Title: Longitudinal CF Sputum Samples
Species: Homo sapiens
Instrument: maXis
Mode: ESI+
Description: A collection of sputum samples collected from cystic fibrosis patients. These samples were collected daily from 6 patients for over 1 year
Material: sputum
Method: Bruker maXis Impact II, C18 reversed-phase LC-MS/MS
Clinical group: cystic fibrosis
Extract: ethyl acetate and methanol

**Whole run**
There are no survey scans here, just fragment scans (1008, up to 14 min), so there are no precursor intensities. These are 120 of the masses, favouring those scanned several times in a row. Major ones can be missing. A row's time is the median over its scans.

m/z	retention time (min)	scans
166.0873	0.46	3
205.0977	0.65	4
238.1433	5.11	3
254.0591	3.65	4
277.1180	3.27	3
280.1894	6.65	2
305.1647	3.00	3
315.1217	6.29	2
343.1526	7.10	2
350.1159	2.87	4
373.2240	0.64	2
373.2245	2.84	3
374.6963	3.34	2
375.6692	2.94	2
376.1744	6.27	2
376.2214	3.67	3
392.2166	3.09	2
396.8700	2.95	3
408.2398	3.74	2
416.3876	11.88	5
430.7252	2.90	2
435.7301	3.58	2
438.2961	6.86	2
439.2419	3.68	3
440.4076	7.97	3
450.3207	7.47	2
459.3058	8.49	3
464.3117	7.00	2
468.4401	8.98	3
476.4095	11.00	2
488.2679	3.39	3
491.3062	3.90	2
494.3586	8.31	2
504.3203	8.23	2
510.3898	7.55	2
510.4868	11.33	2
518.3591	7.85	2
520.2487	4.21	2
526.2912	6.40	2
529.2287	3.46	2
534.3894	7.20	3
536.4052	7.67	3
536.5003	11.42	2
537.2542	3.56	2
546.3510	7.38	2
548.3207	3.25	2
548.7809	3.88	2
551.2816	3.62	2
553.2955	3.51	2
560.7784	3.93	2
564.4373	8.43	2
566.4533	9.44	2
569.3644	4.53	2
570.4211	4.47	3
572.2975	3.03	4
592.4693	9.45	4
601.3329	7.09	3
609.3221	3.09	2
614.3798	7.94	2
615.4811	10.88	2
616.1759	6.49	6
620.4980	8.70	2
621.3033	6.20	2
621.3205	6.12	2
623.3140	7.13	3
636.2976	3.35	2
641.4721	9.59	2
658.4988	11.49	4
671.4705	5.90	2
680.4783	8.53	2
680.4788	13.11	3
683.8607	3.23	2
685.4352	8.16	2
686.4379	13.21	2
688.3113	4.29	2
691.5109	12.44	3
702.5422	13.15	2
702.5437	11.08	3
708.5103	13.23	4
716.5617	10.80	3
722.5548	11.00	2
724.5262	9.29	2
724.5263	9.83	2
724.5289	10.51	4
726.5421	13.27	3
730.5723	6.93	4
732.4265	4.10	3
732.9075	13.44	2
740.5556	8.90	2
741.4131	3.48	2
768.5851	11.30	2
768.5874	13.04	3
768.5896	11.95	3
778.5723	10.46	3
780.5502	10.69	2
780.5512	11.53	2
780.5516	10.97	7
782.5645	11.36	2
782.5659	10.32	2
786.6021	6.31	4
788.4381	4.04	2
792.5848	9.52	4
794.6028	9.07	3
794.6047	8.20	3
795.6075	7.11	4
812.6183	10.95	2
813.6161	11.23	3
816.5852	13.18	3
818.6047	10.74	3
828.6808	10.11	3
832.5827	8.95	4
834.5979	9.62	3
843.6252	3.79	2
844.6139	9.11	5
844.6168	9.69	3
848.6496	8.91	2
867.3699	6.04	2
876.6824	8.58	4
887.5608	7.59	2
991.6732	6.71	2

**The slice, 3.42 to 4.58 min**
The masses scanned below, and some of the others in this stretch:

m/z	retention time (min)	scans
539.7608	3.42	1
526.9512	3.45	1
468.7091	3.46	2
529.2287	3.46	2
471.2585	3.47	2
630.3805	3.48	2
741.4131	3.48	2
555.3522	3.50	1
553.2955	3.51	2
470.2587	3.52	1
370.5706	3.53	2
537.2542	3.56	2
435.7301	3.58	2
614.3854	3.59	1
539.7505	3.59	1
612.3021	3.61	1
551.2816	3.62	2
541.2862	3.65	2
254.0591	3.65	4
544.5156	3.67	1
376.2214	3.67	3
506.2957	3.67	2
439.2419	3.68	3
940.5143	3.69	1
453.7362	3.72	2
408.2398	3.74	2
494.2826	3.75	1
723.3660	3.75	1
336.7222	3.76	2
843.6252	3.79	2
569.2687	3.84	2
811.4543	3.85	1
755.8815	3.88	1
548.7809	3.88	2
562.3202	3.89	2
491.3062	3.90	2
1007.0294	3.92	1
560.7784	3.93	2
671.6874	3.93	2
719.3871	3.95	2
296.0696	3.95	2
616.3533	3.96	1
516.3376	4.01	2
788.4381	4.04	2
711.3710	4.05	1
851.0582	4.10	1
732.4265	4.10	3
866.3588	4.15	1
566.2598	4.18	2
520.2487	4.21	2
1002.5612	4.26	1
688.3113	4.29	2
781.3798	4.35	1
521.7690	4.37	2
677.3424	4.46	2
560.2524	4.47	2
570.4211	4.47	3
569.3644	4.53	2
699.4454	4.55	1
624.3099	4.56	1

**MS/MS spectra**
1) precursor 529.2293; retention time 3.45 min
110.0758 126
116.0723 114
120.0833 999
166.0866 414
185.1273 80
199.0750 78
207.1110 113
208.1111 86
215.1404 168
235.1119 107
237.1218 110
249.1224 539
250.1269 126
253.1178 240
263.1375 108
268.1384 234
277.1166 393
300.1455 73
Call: Likely formula C26H32N4O8 ([M+H]+, ion C26H33N4O8+).
Peak assignments: 166.0866 C9H12NO2+ | 185.1273 C9H17N2O2+ | 199.0750 C13H11O2+ | 207.1110 C11H15N2O2+ | 208.1111 C15H14N+ | 235.1119 C17H15O+ | 237.1218 C12H17N2O3+ | 249.1224 C13H17N2O3+ | 253.1178 C12H17N2O4+ | 268.1384 C10H22NO7+
Ranked candidates for C26H32N4O8 [M+H]+: NC(Cc1ccccc1)C(=O)NC(CCC(=O)O)C(=O)NC(CO)C(=O)NC(Cc1ccccc1)C(=O)O (in silico) 19% | other 81%

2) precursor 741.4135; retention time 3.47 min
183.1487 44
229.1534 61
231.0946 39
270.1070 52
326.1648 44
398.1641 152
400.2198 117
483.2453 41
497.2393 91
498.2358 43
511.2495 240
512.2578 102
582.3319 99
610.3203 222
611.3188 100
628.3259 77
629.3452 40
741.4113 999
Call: No formula scored well. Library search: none.

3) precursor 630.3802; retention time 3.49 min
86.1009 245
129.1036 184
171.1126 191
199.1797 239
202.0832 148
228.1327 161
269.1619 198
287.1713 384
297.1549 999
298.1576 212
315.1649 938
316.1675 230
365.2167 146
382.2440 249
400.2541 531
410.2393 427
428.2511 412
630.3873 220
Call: Likely formula C28H51N7O9 ([M+H]+, ion C28H52N7O9+).
Peak assignments: 129.1036 C6H13N2O+ | 171.1126 C8H15N2O2+ | 199.1797 C11H23N2O+ | 228.1327 C10H18N3O3+ | 428.2511 C19H34N5O6+ | 630.3873 C28H52N7O9+ (precursor)

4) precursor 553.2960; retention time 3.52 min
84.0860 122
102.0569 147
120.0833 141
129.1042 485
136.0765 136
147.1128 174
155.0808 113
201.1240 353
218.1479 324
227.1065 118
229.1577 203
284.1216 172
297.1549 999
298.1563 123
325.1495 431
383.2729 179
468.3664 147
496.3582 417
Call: Best ion formula, uncertain: C25H41N6O8+. Another ion of the same compound would help confirm this.
Peak assignments: 136.0765 C8H10NO+ | 147.1128 C6H15N2O2+ | 155.0808 C7H11N2O2+ | 201.1240 C9H17N2O3+ | 227.1065 C15H15O2+ | 229.1577 C16H21O+

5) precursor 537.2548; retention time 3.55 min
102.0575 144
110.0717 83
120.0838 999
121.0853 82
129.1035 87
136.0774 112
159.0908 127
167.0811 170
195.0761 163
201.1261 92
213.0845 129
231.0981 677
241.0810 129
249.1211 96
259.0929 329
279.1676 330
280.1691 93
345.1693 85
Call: Small ions: 129.1035 C6H13N2O+. No formula scored well. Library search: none.

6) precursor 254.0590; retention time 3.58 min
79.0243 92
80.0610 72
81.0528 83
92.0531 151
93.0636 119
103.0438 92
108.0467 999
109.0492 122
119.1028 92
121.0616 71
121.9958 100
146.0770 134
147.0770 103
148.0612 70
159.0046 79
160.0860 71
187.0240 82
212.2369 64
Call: Likely formula C10H11N3O3S ([M+H]+, ion C10H12N3O3S+).

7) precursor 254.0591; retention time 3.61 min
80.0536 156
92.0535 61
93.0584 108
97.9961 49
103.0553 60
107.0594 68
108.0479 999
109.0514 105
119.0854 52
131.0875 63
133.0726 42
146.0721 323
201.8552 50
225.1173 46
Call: Likely formula C10H11N3O3S ([M+H]+, ion C10H12N3O3S+).

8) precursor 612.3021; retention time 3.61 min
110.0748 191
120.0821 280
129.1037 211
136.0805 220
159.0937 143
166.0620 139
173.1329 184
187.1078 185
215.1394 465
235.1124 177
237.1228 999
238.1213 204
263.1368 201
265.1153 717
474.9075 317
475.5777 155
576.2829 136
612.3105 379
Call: Precursor loses 2 H2O to 576.2829. Small ions: 129.1037 C6H13N2O+. No formula scored well. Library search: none.

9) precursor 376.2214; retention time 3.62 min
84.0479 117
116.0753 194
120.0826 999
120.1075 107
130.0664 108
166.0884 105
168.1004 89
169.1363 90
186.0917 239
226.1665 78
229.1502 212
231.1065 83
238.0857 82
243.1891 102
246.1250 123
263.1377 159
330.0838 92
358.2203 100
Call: Best ion formula, uncertain: C20H30N3O4+. This scan alone may not settle the call. Much of the strong signal is not assigned to this ion.

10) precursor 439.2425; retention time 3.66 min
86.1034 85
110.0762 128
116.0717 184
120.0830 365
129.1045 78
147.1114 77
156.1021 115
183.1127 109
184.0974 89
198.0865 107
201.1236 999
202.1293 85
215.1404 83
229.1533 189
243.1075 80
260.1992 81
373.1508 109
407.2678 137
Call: Best ion formula, uncertain: C22H35N2O7+. This scan alone may not settle the call.
Peak assignments: 116.0717 C5H10NO2+ | 147.1114 C6H15N2O2+ | 156.1021 C8H14NO2+ | 183.1127 C9H15N2O2+ | 184.0974 C9H14NO3+ | 201.1236 C9H17N2O3+ | 229.1533 C11H21N2O3+ | 260.1992 C17H26NO+

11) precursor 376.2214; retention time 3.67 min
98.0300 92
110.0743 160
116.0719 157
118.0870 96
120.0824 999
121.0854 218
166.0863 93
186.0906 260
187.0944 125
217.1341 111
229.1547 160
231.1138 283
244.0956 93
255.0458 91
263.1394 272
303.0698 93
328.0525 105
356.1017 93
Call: Best ion formula, uncertain: C20H30N3O4+. This scan alone may not settle the call.

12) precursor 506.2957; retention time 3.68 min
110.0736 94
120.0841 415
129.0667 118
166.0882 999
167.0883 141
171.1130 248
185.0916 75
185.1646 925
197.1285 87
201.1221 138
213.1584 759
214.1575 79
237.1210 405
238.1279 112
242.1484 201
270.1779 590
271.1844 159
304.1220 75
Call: Likely formula C25H39N5O6 ([M+H]+, ion C25H40N5O6+). Likely class: Polypeptides.
Peak assignments: 129.0667 C5H9N2O2+ | 171.1130 C8H15N2O2+ | 185.0916 C8H13N2O3+ | 185.1646 C10H21N2O+ | 197.1285 C10H17N2O2+ | 201.1221 C9H17N2O3+ | 213.1584 C11H21N2O2+ | 214.1575 C15H20N+ | 242.1484 C11H20N3O3+ | 304.1220 C10H18N5O6+

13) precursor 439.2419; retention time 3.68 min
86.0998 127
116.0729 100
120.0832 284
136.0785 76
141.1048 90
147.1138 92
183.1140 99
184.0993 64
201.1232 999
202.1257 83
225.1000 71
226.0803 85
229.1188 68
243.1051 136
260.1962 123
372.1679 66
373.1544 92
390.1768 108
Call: Best ion formula, uncertain: C22H35N2O7+. This scan alone may not settle the call.
Peak assignments: 147.1138 C6H15N2O2+ | 183.1140 C9H15N2O2+ | 201.1232 C9H17N2O3+ | 225.1000 C14H13N2O+ | 229.1188 C10H17N2O4+

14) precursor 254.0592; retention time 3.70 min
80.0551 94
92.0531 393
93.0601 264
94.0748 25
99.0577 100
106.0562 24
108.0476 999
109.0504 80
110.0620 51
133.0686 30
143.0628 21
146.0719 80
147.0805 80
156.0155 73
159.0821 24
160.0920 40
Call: Likely formula C10H11N3O3S ([M+H]+, ion C10H12N3O3S+).

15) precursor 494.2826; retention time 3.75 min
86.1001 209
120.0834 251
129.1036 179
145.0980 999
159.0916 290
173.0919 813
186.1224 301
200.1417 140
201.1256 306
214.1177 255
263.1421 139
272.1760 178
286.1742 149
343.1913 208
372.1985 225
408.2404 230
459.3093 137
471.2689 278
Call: Small ions: 129.1036 C6H13N2O+. No formula scored well. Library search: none.

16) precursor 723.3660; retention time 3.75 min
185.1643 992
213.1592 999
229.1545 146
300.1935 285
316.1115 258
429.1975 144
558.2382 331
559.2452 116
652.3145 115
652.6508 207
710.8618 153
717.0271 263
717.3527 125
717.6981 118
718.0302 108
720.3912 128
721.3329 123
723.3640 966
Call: No formula scored well. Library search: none.

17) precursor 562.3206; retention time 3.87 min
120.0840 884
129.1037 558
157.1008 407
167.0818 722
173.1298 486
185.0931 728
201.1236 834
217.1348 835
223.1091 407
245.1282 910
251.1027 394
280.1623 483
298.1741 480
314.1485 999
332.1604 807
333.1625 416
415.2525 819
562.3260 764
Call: Likely formula C28H43N5O7 ([M+H]+, ion C28H44N5O7+). Likely class: Polypeptides. This scan alone may not settle the call.
Peak assignments: 129.1037 C6H13N2O+ | 157.1008 C12H13+ | 167.0818 C8H11N2O2+ | 173.1298 C8H17N2O2+ | 185.0931 C8H13N2O3+ | 201.1236 C9H17N2O3+ | 217.1348 C13H17N2O+ | 245.1282 C14H17N2O2+ | 251.1027 C12H15N2O4+ | 332.1604 C17H22N3O4+ | 333.1625 C14H25N2O7+ | 562.3260 C28H44N5O7+ (precursor)

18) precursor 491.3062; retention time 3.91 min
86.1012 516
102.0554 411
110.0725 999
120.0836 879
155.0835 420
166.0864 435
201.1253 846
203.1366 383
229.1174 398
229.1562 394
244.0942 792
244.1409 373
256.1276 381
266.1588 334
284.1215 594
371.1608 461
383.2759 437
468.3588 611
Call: Small ions: 102.0554 C4H8NO2+. No formula scored well. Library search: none.

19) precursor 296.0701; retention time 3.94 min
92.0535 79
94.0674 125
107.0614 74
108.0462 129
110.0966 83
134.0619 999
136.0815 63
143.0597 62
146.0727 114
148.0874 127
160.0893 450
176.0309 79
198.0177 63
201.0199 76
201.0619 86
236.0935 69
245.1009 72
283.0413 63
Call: The ion is C12H14N3O4S+.

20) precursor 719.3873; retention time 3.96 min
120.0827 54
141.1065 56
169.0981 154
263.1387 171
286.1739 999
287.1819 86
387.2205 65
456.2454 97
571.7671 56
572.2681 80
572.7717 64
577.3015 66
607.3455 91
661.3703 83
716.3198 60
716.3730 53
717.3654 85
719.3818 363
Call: Best ion formula, uncertain: C34H52N7O10+. What was isolated is the M+1 isotope of that ion.

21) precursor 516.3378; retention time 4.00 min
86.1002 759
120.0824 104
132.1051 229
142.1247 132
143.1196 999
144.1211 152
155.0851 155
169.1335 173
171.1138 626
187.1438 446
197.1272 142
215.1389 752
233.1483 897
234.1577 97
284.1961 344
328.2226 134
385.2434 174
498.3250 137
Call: Likely formula C24H45N5O7 ([M+H]+, ion C24H46N5O7+). Likely class: Carboxylic acids and derivatives.
Peak assignments: 155.0851 C12H11+ | 169.1335 C9H17N2O+ | 171.1138 C8H15N2O2+ | 187.1438 C9H19N2O2+ | 197.1272 C10H17N2O2+ | 215.1389 C10H19N2O3+ | 233.1483 C10H21N2O4+ | 284.1961 C14H26N3O3+ | 498.3250 C24H44N5O6+ loss of H2O

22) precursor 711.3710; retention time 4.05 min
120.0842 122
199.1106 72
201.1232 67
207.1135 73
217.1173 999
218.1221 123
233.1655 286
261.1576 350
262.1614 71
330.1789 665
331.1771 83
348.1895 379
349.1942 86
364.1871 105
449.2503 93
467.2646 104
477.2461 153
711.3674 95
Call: Likely formula C36H50N6O9 ([M+H]+, ion C36H51N6O9+). Likely class: Polypeptides.
Peak assignments: 199.1106 C14H15O+ | 201.1232 C9H17N2O3+ | 207.1135 C11H15N2O2+ | 233.1655 C14H21N2O+ | 711.3674 C36H51N6O9+ (precursor)

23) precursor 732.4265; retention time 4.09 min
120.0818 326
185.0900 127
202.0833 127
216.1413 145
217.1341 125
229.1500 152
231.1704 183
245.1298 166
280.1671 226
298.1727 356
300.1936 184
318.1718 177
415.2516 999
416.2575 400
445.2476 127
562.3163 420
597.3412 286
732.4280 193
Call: Likely formula C36H57N7O9 ([M+H]+, ion C36H58N7O9+). This scan alone may not settle the call.
Peak assignments: 120.0818 C8H10N+ | 217.1341 C13H17N2O+ | 231.1704 C11H23N2O3+ | 732.4280 C36H58N7O9+ (precursor)

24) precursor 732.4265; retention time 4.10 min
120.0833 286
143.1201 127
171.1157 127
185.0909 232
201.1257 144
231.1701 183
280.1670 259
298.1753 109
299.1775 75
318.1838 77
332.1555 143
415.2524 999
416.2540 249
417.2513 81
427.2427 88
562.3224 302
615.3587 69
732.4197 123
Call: Likely formula C36H57N7O9 ([M+H]+, ion C36H58N7O9+).
Peak assignments: 171.1157 C13H15+ | 185.0909 C8H13N2O3+ | 201.1257 C14H17O+ | 231.1701 C11H23N2O3+ | 732.4197 C36H58N7O9+ (precursor)

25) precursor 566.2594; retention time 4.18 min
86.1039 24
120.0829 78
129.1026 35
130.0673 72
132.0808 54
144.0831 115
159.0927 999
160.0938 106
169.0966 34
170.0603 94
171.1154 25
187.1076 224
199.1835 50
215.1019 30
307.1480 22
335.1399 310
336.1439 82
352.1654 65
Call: Likely formula C29H35N5O7 ([M+H]+, ion C29H36N5O7+). Likely class: Polypeptides.
Peak assignments: 132.0808 C9H10N+ | 159.0927 C10H11N2+ | 170.0603 C11H8NO+ | 187.1076 C8H15N2O3+ | 335.1399 C20H19N2O3+
Ranked candidates for C29H35N5O7 [M+H]+: CC(C)C(NC(=O)C(N)CC(=O)O)C(=O)NC(Cc1c[nH]c2ccccc12)C(=O)NC(Cc1ccccc1)C(=O)O (in silico) 13% | CC(C)C(N)C(=O)NC(CC(=O)O)C(=O)NC(Cc1c[nH]c2ccccc12)C(=O)NC(Cc1ccccc1)C(=O)O (in silico) 5% | other 82%

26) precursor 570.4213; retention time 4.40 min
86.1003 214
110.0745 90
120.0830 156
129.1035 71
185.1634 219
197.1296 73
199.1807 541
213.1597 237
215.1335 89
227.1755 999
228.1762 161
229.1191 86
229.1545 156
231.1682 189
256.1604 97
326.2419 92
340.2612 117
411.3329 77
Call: Best ion formula, uncertain: C29H56N5O6+.
Peak assignments: 129.1035 C6H13N2O+ | 185.1634 C10H21N2O+ | 199.1807 C11H23N2O+ | 213.1597 C11H21N2O2+ | 227.1755 C12H23N2O2+ | 229.1545 C11H21N2O3+ | 231.1682 C11H23N2O3+ | 256.1604 C7H22N5O5+ | 340.2612 C18H34N3O3+
Ranked candidates for C29H55N5O6 [M+H]+: CCC(C)C(N)C(=O)NC(C(=O)NC(C(=O)NC(C(=O)NC(C(=O)O)C(C)CC)C(C)CC)C(C)CC)C(C)C 9% | CC(C)CC(N)C(=O)NC(C(=O)NC(CC(C)C)C(=O)NC(CC(C)C)C(=O)NC(CC(C)C)C(=O)O)C(C)C 8% | CCC(C)C(N)C(=O)NC(C(=O)NC(C(=O)NC(C(=O)NC(C(=O)O)C(C)C)C(C)CC)C(C)CC)C(C)CC 6% | CCC(C)C(NC(=O)C(N)CC(C)C)C(=O)NC(C(=O)NC(C(=O)NC(C(=O)O)C(C)C)C(C)CC)C(C)CC (in silico) 3% | other 74%

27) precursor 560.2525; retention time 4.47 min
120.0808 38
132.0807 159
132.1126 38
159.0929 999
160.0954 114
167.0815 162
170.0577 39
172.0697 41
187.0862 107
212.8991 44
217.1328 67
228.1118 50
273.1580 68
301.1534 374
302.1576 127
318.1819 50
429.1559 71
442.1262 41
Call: Likely formula C27H37N5O6S ([M+H]+, ion C27H38N5O6S+). This scan alone may not settle the call.
Peak assignments: 132.0807 C9H10N+ | 167.0815 C8H11N2O2+ | 172.0697 C6H10N3O3+ | 187.0862 C11H11N2O+ | 217.1328 C13H17N2O+ | 429.1559 C21H25N4O4S+ | 442.1262 C23H24NO6S+

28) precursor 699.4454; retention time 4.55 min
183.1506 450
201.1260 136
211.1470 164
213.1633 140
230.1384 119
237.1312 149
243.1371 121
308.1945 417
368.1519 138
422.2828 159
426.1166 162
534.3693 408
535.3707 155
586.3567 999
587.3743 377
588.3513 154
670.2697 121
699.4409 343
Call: No formula scored well. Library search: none.

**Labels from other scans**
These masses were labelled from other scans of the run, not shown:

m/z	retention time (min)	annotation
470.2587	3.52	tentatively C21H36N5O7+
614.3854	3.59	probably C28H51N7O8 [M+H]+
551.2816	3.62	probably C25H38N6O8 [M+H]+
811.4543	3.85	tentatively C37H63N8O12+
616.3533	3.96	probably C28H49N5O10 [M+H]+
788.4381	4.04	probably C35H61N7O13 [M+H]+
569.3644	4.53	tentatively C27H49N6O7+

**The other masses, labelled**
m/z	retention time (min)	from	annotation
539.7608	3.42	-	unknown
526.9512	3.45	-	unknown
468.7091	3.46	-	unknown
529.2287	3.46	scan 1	probably C26H32N4O8 [M+H]+
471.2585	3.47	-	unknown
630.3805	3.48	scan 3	probably C28H51N7O9 [M+H]+
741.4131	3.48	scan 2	unknown
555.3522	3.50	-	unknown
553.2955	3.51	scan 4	tentatively C25H41N6O8+
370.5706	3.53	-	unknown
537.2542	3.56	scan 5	unknown
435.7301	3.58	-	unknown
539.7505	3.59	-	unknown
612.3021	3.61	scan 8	unknown
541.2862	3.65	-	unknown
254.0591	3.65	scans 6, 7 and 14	probably C10H11N3O3S [M+H]+
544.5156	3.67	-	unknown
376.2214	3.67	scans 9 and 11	tentatively C20H30N3O4+ (the spectrum may be mixed)
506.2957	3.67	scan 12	probably C25H39N5O6 [M+H]+
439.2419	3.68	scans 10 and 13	tentatively C22H35N2O7+
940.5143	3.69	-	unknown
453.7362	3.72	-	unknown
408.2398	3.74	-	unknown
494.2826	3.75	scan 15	unknown
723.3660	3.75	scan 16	unknown
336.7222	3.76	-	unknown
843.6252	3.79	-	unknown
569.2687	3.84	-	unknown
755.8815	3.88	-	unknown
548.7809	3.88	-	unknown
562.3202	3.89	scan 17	probably C28H43N5O7 [M+H]+
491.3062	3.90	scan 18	unknown
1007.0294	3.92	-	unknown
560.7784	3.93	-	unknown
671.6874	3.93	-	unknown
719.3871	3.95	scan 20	perhaps an isotope peak of C34H52N7O10+
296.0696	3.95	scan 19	probably C12H14N3O4S+
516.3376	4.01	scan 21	probably C24H45N5O7 [M+H]+
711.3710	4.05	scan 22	probably C36H50N6O9 [M+H]+
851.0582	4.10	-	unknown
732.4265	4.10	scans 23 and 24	probably C36H57N7O9 [M+H]+
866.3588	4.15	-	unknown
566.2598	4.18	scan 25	probably C29H35N5O7 [M+H]+
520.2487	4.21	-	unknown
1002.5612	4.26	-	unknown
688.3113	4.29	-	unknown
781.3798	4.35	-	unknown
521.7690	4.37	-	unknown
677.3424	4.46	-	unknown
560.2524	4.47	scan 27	probably C27H37N5O6S [M+H]+
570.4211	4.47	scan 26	tentatively C29H56N5O6+
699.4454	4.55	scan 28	unknown
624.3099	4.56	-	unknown